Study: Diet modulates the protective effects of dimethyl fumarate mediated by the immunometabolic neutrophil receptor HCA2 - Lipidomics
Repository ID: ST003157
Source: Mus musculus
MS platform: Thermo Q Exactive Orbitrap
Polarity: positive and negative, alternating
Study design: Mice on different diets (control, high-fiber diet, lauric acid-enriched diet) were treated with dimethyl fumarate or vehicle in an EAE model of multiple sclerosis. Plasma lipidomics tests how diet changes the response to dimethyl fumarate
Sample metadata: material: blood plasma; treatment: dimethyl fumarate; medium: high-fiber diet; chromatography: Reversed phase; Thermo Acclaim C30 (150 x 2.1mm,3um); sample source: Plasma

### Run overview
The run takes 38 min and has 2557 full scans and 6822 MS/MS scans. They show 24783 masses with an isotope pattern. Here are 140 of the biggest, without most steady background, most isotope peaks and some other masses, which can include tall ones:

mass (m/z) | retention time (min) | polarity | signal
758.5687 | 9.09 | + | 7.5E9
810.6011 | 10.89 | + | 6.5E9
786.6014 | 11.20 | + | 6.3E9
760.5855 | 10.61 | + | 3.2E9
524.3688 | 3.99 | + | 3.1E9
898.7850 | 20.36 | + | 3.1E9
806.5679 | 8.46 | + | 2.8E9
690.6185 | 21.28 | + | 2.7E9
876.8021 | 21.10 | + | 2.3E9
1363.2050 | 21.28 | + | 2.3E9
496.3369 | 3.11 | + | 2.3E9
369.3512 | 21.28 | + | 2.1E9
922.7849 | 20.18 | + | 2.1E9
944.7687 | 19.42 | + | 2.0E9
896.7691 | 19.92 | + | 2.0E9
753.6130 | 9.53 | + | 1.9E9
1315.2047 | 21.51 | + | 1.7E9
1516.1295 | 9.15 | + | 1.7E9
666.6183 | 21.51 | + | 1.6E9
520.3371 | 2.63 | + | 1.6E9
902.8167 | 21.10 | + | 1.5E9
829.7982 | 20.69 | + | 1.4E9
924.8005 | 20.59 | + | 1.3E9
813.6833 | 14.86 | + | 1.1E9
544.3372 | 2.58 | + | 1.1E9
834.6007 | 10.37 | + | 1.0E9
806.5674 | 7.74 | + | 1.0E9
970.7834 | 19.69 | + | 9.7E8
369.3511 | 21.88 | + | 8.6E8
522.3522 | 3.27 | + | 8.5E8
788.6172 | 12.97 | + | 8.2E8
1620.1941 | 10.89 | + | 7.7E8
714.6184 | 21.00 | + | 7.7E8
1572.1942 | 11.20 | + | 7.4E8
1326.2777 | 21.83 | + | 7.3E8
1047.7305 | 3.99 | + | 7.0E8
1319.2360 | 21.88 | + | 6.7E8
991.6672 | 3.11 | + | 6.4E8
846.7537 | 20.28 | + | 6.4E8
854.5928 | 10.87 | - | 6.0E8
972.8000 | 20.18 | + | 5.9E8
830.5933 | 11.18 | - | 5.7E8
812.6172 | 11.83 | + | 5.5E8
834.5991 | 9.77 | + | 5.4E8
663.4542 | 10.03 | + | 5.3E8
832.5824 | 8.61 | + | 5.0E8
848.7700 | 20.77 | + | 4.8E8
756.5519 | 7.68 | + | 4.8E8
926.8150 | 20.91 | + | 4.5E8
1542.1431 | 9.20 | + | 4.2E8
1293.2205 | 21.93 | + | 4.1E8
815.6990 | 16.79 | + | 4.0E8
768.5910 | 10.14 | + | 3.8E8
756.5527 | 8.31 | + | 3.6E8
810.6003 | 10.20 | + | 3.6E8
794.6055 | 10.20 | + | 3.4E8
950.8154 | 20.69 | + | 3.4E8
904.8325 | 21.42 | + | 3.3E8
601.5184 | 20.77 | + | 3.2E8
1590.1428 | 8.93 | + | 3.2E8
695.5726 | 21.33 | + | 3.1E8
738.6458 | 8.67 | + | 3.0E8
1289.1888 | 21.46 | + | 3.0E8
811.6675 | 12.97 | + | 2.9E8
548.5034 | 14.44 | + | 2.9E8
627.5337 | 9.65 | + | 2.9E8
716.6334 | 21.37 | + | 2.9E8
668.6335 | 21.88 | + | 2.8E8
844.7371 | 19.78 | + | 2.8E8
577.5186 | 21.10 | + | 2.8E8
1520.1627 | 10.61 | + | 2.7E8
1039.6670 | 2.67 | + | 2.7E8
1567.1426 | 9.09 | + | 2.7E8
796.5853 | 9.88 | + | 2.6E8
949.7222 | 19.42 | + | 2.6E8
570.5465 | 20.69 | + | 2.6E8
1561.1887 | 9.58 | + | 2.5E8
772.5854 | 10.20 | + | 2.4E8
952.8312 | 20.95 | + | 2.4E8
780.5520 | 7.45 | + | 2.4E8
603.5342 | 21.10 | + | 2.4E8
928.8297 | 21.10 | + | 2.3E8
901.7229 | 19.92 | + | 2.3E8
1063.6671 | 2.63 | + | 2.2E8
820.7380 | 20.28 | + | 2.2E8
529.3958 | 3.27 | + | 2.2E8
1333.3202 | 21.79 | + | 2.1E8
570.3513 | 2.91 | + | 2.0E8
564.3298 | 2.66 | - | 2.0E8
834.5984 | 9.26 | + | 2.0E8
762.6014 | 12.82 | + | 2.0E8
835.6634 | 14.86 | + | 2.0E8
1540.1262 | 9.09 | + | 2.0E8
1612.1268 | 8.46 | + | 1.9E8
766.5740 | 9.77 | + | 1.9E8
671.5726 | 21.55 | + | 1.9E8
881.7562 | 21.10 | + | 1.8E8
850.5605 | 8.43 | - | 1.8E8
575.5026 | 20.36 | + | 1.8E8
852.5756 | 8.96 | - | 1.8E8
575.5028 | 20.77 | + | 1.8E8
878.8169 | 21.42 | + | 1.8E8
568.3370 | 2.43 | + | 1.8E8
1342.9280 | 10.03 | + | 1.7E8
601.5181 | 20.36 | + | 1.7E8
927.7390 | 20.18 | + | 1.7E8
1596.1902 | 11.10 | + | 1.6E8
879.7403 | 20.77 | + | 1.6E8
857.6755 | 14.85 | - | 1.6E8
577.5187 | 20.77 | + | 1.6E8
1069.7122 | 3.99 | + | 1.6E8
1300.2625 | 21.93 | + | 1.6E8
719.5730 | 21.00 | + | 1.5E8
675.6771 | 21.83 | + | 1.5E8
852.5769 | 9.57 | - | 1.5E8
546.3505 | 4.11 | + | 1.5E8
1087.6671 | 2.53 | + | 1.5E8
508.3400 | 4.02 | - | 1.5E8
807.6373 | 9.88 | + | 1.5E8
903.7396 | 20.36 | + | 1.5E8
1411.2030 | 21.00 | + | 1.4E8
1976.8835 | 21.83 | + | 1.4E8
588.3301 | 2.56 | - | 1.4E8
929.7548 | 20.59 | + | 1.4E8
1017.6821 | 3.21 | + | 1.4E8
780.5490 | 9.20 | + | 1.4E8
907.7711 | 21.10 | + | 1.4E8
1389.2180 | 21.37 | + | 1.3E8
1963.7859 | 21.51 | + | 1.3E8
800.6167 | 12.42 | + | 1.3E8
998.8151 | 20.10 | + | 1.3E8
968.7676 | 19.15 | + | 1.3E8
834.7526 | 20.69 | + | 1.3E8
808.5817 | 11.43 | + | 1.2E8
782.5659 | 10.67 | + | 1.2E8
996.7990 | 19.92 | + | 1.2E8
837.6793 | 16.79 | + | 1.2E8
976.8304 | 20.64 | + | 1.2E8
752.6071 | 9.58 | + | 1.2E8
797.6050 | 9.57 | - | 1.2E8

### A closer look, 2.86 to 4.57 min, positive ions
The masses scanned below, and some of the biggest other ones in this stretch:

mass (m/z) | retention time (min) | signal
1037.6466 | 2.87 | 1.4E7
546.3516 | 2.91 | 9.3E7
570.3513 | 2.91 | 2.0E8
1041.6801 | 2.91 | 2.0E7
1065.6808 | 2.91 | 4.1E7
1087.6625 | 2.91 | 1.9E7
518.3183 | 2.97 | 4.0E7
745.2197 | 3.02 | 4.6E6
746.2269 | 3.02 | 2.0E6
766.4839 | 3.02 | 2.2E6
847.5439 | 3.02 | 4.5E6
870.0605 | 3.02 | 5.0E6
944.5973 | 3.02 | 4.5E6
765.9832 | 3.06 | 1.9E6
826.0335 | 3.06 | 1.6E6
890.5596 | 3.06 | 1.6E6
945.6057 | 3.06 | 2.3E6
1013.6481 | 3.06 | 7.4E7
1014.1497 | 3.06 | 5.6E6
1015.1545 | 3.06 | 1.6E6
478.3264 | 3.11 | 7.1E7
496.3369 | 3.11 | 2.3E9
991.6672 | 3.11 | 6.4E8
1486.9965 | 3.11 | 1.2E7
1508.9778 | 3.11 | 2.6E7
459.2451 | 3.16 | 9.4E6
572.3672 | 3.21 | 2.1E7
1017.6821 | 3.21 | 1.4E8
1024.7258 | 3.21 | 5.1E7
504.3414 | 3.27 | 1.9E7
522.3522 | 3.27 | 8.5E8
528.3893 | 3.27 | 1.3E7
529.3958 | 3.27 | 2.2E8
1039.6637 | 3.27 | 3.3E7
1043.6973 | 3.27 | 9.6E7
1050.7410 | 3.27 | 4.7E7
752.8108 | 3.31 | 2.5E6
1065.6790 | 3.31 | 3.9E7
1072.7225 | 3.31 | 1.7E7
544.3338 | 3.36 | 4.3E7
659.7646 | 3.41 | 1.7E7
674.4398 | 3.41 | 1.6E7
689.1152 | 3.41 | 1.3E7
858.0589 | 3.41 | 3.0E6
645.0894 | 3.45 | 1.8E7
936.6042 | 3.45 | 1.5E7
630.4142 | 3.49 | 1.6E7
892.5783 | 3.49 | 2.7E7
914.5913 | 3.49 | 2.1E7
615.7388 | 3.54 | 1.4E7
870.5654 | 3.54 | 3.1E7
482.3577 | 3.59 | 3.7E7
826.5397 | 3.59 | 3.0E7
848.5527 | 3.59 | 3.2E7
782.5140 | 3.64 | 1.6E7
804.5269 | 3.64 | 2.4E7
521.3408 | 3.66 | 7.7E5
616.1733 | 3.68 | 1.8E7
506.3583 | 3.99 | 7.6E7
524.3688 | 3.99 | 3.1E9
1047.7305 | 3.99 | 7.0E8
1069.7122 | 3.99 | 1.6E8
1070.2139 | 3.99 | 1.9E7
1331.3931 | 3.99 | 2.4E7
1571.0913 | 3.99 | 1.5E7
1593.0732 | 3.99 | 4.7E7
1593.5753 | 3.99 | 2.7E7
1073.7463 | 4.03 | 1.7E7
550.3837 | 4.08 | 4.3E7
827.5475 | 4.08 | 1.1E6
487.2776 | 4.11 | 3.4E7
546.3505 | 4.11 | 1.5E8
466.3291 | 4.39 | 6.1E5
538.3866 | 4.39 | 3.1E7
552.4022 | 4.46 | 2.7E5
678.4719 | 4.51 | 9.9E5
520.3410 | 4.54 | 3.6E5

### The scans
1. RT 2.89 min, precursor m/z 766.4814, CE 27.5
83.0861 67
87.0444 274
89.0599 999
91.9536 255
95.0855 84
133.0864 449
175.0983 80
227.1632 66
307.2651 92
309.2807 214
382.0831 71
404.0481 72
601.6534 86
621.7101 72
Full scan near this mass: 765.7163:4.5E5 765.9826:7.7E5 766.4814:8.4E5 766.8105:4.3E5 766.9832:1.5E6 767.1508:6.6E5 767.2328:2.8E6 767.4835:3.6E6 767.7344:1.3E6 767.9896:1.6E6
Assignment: Low-mass fragments fit 95.0855 C7H11+, 89.0599 C4H9O2+, 87.0444 C4H7O2+, 83.0861 C6H11+. Often a marker: 89.0599 (polyethylene glycol unit); isomers are possible. The spectrum may be mixed.

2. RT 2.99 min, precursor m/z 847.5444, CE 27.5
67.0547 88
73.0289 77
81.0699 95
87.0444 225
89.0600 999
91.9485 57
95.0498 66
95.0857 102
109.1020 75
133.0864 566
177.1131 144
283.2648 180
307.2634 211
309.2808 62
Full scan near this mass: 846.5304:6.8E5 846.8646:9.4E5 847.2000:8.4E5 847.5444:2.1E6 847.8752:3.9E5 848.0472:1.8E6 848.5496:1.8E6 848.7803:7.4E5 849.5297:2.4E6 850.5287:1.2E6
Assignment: Low-mass fragments fit 109.1020 C8H13+, 95.0857 C7H11+, 89.0600 C4H9O2+, 87.0444 C4H7O2+, 81.0699 C6H9+, 73.0289 C3H5O2+, 67.0547 C5H7+. Often a marker: 89.0600 (polyethylene glycol unit); isomers are possible.

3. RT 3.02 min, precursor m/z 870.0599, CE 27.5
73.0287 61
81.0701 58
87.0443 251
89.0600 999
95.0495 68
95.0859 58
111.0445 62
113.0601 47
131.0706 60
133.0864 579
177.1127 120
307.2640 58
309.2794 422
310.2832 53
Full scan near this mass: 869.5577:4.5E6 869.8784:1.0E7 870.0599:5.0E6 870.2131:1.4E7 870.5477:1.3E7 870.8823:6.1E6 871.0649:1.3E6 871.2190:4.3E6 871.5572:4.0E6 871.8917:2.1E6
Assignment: Low-mass fragments fit 95.0859 C7H11+, 89.0600 C4H9O2+, 87.0443 C4H7O2+, 81.0701 C6H9+, 73.0287 C3H5O2+. Often a marker: 89.0600 (polyethylene glycol unit); isomers are possible. The spectrum may be mixed.

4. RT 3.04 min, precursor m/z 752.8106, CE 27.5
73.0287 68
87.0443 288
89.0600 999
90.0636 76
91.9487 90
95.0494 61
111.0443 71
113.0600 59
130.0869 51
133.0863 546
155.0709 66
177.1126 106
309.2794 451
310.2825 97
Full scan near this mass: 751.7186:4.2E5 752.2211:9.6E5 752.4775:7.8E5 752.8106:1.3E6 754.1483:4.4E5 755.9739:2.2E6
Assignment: Low-mass fragments fit 89.0600 C4H9O2+, 87.0443 C4H7O2+, 73.0287 C3H5O2+. Often a marker: 89.0600 (polyethylene glycol unit); isomers are possible.

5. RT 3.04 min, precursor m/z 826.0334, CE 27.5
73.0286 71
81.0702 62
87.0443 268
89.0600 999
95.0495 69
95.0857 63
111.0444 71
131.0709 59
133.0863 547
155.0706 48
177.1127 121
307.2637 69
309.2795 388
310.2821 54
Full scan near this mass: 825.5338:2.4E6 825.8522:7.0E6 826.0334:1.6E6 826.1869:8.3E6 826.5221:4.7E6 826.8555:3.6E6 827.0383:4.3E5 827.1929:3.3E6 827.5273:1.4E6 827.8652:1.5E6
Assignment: Low-mass fragments fit 95.0857 C7H11+, 89.0600 C4H9O2+, 87.0443 C4H7O2+, 81.0702 C6H9+, 73.0286 C3H5O2+. Often a marker: 89.0600 (polyethylene glycol unit); isomers are possible. The spectrum may be mixed.

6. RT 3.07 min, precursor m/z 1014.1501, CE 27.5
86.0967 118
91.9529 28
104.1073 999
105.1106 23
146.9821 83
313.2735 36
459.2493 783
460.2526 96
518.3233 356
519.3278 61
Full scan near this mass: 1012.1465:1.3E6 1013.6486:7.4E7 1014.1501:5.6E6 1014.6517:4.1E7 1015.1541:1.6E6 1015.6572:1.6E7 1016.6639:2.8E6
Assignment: Low-mass fragments fit 104.1073 C5H14NO+, 86.0967 C5H12N+. Often a marker: 104.1073 (choline); isomers are possible.

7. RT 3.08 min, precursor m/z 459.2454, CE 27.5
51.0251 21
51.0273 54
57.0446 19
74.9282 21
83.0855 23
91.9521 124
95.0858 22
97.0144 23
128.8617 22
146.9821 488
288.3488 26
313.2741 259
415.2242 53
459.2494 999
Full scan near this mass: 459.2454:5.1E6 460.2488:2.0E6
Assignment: Likely formula C21H41O7P ([M+Na]+, ion C21H41NaO7P+). Likely class: Glycerophospholipids.
Candidates for C21H41O7P [M+Na]+, with the chance of each: C=COP(=O)(O)OCC(O)COC(=O)CCCCCCCCCCCCCCC 0.25; CCCCCCCCCCCCCCCC(=O)OCC(O)COP1(=O)OCCO1 (in silico) 0.10; none of these 0.65
Annotated peaks: 83.0855 = C6H11+; 95.0858 = C7H11+; 146.9821 = C2H5NaO4P+; 313.2741 = C19H37O3+; 459.2494 = precursor

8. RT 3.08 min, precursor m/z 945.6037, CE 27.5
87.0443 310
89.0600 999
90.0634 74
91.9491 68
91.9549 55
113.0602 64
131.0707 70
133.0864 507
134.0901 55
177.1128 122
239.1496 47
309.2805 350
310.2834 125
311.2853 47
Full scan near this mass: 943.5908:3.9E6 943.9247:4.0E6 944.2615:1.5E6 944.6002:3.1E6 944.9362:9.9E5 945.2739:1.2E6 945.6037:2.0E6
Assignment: Low-mass fragments fit 89.0600 C4H9O2+, 87.0443 C4H7O2+. Often a marker: 89.0600 (polyethylene glycol unit); isomers are possible.

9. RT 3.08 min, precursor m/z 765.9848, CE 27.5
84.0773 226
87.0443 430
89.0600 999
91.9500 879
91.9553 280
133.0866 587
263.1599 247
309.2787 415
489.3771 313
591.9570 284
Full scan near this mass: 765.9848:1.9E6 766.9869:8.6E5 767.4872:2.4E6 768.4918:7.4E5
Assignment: Low-mass fragments fit 89.0600 C4H9O2+, 87.0443 C4H7O2+. Often a marker: 89.0600 (polyethylene glycol unit); isomers are possible.

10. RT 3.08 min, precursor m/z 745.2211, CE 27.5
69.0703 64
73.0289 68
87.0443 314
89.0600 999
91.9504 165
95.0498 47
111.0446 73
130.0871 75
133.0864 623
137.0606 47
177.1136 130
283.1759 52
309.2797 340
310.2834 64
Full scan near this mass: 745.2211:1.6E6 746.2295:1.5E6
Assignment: Low-mass fragments fit 89.0600 C4H9O2+, 87.0443 C4H7O2+, 73.0289 C3H5O2+, 69.0703 C5H9+. Often a marker: 89.0600 (polyethylene glycol unit); isomers are possible.

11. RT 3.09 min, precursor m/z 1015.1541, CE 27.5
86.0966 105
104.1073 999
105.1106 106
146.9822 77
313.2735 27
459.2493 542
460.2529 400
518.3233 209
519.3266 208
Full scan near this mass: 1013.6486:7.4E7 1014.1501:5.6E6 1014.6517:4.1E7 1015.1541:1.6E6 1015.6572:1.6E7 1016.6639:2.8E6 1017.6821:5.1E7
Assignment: Low-mass fragments fit 104.1073 C5H14NO+, 86.0966 C5H12N+. Often a marker: 104.1073 (choline); isomers are possible.

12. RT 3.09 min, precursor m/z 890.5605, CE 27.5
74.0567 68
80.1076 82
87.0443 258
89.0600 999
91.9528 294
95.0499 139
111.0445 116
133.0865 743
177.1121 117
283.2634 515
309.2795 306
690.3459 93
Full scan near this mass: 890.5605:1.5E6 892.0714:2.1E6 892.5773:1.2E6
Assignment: Low-mass fragments fit 89.0600 C4H9O2+, 87.0443 C4H7O2+. Often a marker: 89.0600 (polyethylene glycol unit); isomers are possible.

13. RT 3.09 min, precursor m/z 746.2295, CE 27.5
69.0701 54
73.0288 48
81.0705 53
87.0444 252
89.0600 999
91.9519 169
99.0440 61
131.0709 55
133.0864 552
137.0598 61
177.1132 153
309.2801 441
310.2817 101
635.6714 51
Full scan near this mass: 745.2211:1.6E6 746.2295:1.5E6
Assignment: Low-mass fragments fit 89.0600 C4H9O2+, 87.0444 C4H7O2+, 81.0705 C6H9+, 69.0701 C5H9+. Often a marker: 89.0600 (polyethylene glycol unit); isomers are possible. Formula candidates: C35H40NO17+ 0.27.

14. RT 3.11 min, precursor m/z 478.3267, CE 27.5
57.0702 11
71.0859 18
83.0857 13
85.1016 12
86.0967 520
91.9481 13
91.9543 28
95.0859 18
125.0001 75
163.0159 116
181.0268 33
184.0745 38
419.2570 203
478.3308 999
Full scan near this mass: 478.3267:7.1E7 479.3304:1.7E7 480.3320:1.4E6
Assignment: Probably LPC 16:0, C24H50NO7P, as [M+H-H2O]+.
Annotated peaks: 86.0967 = C5H12N+; 125.0001 = C2H6O4P+; 163.0159 = C5H8O4P+; 181.0268 = C5H10O5P+; 184.0745 = C5H15NO4P+; 419.2570 = C21H40O6P+ (C3H9N lost); 478.3308 = precursor

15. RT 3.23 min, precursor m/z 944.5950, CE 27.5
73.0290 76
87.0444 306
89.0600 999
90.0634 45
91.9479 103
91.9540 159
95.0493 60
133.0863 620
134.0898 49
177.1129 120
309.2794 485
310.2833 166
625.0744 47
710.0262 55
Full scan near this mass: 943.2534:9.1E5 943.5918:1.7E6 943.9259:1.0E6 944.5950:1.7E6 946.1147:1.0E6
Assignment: Tentative composition C42H90NO21+.
Annotated peaks: 73.0290 = C3H5O2+; 87.0444 = C4H7O2+; 89.0600 = C4H9O2+; 95.0493 = C6H7O+; 133.0863 = C6H13O3+; 177.1129 = C8H17O4+; 309.2794 = C20H37O2+

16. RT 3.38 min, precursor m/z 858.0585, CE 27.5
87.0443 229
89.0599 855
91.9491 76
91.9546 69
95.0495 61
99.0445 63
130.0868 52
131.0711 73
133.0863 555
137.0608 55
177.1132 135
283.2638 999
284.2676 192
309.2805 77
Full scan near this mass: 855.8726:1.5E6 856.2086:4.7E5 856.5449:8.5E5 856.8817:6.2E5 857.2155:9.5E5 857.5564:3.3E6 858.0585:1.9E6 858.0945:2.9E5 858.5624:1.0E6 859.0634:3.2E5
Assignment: Low-mass fragments fit 89.0599 C4H9O2+, 87.0443 C4H7O2+. Often a marker: 89.0599 (polyethylene glycol unit); isomers are possible.

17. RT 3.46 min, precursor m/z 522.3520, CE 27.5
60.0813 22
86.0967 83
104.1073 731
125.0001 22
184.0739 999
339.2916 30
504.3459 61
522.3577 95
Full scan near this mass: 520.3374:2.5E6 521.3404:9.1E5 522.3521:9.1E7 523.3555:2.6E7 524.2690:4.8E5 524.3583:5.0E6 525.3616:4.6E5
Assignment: lysophosphatidylcholine; LPC 18:1; C26H52NO7P; [M+H]+. The chain is known only by its carbons and double bonds.
Annotated peaks: 86.0967 = C5H12N+; 104.1073 = C5H14NO+; 184.0739 = C5H15NO4P+; 504.3459 = C26H51NO6P+ (H2O lost); 522.3577 = precursor

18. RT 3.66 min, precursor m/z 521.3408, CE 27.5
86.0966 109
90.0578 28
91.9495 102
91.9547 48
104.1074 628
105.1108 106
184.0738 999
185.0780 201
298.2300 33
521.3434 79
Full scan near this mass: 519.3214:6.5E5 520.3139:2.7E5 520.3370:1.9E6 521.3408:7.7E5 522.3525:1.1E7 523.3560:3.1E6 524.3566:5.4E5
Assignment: Low-mass fragments fit 104.1074 C5H14NO+, 86.0966 C5H12N+. Often a marker: 104.1074 (choline); isomers are possible.

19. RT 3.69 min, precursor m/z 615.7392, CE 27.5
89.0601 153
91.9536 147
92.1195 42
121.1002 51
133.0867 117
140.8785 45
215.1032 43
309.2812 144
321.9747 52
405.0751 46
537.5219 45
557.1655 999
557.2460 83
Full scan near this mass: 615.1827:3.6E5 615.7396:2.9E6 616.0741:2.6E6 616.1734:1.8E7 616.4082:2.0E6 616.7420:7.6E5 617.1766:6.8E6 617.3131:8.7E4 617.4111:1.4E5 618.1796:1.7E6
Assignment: Reads as multiply charged ion. Another ion of the same compound would help confirm this. The spectrum may be mixed.

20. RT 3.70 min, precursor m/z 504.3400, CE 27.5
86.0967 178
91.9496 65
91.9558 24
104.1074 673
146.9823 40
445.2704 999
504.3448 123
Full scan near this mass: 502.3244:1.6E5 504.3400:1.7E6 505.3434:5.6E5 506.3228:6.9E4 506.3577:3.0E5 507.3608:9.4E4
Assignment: This mass peaks at the same time as that of scan 17, and the two masses fit one molecule, C26H52NO7P, as [M+H]+ there and [M+H-H2O]+ here. Without that clue: A weak lead: LPC O-16:0, C24H52NO6P, [M+Na]+.
Annotated peaks: 86.0967 = C5H12N+; 104.1074 = C5H14NO+; 146.9823 = C2H5NaO4P+; 445.2704 = C21H43NaO6P+ (C3H9N lost); 504.3448 = precursor

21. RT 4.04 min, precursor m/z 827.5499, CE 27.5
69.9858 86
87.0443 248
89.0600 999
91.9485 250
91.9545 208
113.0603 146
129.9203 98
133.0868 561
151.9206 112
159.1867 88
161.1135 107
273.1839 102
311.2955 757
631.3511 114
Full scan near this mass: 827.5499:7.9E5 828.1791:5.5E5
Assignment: Low-mass fragments fit 159.1867 C9H23N2+, 89.0600 C4H9O2+, 87.0443 C4H7O2+. Often a marker: 89.0600 (polyethylene glycol unit); isomers are possible.

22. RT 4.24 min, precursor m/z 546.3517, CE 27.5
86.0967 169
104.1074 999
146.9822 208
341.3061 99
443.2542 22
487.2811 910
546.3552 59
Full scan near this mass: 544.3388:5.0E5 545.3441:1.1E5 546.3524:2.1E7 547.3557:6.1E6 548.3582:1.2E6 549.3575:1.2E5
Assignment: C26H54NO7P, seen as [M+Na]+: LPC 18:0. (lysophosphatidylcholine).
Annotated peaks: 86.0967 = C5H12N+; 104.1074 = C5H14NO+; 146.9822 = C2H5NaO4P+; 341.3061 = C21H41O3+; 443.2542 = C21H41NaO6P+; 487.2811 = C23H45NaO7P+ (C3H9N lost); 546.3552 = precursor

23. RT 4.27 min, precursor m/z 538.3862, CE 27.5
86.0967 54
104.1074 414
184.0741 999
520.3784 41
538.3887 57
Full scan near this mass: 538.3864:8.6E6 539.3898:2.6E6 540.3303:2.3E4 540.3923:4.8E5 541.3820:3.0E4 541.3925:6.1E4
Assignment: Lipid: LPC 19:0 (C27H56NO7P, [M+H]+).
Annotated peaks: 86.0967 = C5H12N+; 104.1074 = C5H14NO+; 184.0741 = C5H15NO4P+; 520.3784 = C27H55NO6P+ (H2O lost); 538.3887 = precursor

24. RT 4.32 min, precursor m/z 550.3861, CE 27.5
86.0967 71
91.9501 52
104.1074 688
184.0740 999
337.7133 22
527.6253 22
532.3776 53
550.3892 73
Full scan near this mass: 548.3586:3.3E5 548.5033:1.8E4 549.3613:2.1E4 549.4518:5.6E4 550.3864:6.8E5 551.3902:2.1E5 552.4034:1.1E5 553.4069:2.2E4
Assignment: Fragments are those of a lysophosphatidylcholine. Mass fits LPC 20:1, C28H56NO7P, as [M+H]+. Double-bond position and branching are not determined.
Annotated peaks: 86.0967 = C5H12N+; 104.1074 = C5H14NO+; 184.0740 = C5H15NO4P+; 532.3776 = C28H55NO6P+ (H2O lost); 550.3892 = precursor

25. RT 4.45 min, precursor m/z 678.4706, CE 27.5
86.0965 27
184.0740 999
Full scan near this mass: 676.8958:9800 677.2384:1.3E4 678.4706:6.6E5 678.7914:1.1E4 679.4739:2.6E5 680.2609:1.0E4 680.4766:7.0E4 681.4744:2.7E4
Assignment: Composition C35H69NO9P+; not identified further. Likely class: Glycerophospholipids.
Annotated peaks: 184.0740 = C5H15NO4P+

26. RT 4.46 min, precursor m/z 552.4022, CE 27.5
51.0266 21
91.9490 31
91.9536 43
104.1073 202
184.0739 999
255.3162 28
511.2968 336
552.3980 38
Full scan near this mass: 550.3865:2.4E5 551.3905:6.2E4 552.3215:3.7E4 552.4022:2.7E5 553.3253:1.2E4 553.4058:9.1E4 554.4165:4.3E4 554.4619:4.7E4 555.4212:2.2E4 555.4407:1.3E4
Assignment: LPC 20:0, C28H58NO7P, [M+H]+; lysophosphatidylcholine by its class-specific fragments.
Annotated peaks: 104.1073 = C5H14NO+; 184.0739 = C5H15NO4P+; 552.3980 = precursor

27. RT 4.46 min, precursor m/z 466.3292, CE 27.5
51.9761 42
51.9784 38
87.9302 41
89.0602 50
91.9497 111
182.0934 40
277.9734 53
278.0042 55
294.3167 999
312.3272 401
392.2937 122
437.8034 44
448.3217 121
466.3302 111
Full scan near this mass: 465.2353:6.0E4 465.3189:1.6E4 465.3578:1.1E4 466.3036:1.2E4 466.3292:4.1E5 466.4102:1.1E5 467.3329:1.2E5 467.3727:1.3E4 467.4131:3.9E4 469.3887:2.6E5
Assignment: Likely formula C23H48NO6P ([M+H]+, ion C23H49NO6P+).
Annotated peaks: 182.0934 = C6H17NO3P+; 294.3167 = C20H40N+; 312.3272 = C20H42NO+; 392.2937 = C20H43NO4P+ (C3H6O2 lost); 448.3217 = C23H47NO5P+ (H2O lost); 466.3302 = precursor

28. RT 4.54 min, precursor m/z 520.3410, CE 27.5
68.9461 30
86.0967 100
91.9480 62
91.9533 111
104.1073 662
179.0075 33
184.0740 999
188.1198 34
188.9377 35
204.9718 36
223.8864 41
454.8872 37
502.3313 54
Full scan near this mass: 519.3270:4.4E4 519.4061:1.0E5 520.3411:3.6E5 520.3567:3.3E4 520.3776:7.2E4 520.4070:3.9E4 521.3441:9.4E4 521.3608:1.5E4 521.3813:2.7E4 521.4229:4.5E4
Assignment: Fragments are those of a lysophosphatidylcholine. Mass fits LPC 18:2, C26H50NO7P, as [M+H]+.
Annotated peaks: 86.0967 = C5H12N+; 104.1073 = C5H14NO+; 184.0740 = C5H15NO4P+; 502.3313 = C26H49NO6P+ (H2O lost)

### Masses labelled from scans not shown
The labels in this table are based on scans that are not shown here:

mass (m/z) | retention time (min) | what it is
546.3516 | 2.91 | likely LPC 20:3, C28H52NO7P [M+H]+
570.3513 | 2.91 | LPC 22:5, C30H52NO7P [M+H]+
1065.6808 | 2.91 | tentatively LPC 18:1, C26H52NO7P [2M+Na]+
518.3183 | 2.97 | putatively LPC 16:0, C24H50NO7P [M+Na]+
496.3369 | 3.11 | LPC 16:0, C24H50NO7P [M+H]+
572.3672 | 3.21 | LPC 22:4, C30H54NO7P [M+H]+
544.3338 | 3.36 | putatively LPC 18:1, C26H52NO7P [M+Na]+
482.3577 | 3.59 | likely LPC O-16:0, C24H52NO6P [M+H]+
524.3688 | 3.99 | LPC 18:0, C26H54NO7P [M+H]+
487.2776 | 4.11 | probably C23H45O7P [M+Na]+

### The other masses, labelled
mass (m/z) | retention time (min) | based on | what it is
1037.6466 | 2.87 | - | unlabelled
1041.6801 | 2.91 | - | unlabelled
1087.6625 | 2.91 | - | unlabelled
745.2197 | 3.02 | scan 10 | unlabelled
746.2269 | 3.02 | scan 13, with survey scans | probably an isotope peak of 745.2197
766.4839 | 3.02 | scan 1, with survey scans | probably an isotope peak of 765.9832
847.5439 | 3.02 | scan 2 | unlabelled
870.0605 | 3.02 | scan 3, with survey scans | probably an isotope peak of 869.5588
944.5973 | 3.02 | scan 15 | tentatively C42H90NO21+
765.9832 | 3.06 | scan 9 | unlabelled
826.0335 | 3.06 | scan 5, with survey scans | probably an isotope peak of 825.5325
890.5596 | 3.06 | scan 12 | unlabelled
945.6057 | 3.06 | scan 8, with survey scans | probably an isotope peak of 944.5973
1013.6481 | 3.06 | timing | probably [2M+Na]+ of the molecule that gives 496.3369 (LPC 16:0)
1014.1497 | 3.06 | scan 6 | unlabelled
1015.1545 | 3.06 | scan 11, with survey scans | probably an isotope peak of 1014.1497
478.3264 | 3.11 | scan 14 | likely LPC 16:0, C24H50NO7P [M+H-H2O]+
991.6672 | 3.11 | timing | probably [2M+H]+ of the molecule that gives 496.3369 (LPC 16:0)
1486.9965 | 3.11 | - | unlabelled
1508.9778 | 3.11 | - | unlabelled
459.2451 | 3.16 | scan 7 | probably C21H41O7P [M+Na]+
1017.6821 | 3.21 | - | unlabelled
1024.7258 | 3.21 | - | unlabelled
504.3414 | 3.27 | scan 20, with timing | tentatively LPC O-16:0, C24H52NO6P [M+Na]+, though it may just be [M+H-H2O]+ of the molecule that gives 522.3522 (LPC 18:1)
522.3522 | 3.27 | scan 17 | LPC 18:1, C26H52NO7P [M+H]+
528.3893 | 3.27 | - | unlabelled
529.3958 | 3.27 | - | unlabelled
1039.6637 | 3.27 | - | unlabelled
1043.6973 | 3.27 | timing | probably [2M+H]+ of the molecule that gives 522.3522 (LPC 18:1)
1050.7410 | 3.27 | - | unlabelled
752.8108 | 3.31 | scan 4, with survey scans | probably an isotope peak of 752.4769
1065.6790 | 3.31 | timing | probably [2M+Na]+ of the molecule that gives 522.3522 (LPC 18:1)
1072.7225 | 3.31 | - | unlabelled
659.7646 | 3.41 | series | likely a PEG-type polymer or detergent, in a series with steps of C2H4O
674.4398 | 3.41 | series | likely a PEG-type polymer or detergent, in a series with steps of C2H4O
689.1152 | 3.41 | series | likely a PEG-type polymer or detergent, in a series with steps of C2H4O
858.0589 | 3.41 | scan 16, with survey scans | probably an isotope peak of 857.5572
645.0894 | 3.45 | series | likely a PEG-type polymer or detergent, in a series with steps of C2H4O
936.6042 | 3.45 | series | likely a PEG-type polymer or detergent, in a series with steps of C2H4O
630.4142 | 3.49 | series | likely a PEG-type polymer or detergent, in a series with steps of C2H4O
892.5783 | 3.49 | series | likely a PEG-type polymer or detergent, in a series with steps of C2H4O
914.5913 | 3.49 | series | likely a PEG-type polymer or detergent, in a series with steps of C2H4O
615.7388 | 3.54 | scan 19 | probably a multiply charged ion, in a PEG-type series, so probably a contaminant
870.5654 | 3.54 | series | likely a PEG-type polymer or detergent, in a series with steps of C2H4O
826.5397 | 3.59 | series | likely a PEG-type polymer or detergent, in a series with steps of C2H4O
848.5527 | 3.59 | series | likely a PEG-type polymer or detergent, in a series with steps of C2H4O
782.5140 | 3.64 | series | likely a PEG-type polymer or detergent, in a series with steps of C2H4O
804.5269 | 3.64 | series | likely a PEG-type polymer or detergent, in a series with steps of C2H4O
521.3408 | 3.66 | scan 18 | unlabelled
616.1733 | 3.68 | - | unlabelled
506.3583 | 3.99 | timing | probably [M+H-H2O]+ of the molecule that gives 524.3688 (LPC 18:0)
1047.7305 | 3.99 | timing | probably [2M+H]+ of the molecule that gives 524.3688 (LPC 18:0)
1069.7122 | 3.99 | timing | probably [2M+Na]+ of the molecule that gives 524.3688 (LPC 18:0)
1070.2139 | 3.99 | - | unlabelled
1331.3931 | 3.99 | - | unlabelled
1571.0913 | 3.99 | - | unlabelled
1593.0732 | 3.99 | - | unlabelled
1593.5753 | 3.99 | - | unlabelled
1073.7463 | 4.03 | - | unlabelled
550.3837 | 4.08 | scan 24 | LPC 20:1, C28H56NO7P [M+H]+
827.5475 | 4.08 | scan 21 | unlabelled
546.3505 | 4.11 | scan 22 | putatively LPC 18:0, C26H54NO7P [M+Na]+
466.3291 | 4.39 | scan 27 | probably C23H48NO6P [M+H]+
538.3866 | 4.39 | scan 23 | LPC 19:0, C27H56NO7P [M+H]+
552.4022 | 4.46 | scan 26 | LPC 20:0, C28H58NO7P [M+H]+
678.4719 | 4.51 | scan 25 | C35H69NO9P+
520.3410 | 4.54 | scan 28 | LPC 18:2, C26H50NO7P [M+H]+

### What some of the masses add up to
- At 3.11 min, 3 masses probably come from one molecule, LPC 16:0 (C24H50NO7P): 496.3369 [M+H]+, 991.6672 [2M+H]+ and 1013.6481 [2M+Na]+.
- At 3.27 min, 3 masses probably come from one molecule, LPC 18:1 (C26H52NO7P): 522.3522 [M+H]+, 1043.6973 [2M+H]+ and 1065.6790 [2M+Na]+.
- At 3.99 min, 4 masses probably come from one molecule, LPC 18:0 (C26H54NO7P): 524.3688 [M+H]+, 506.3583 [M+H-H2O]+, 1047.7305 [2M+H]+ and 1069.7122 [2M+Na]+.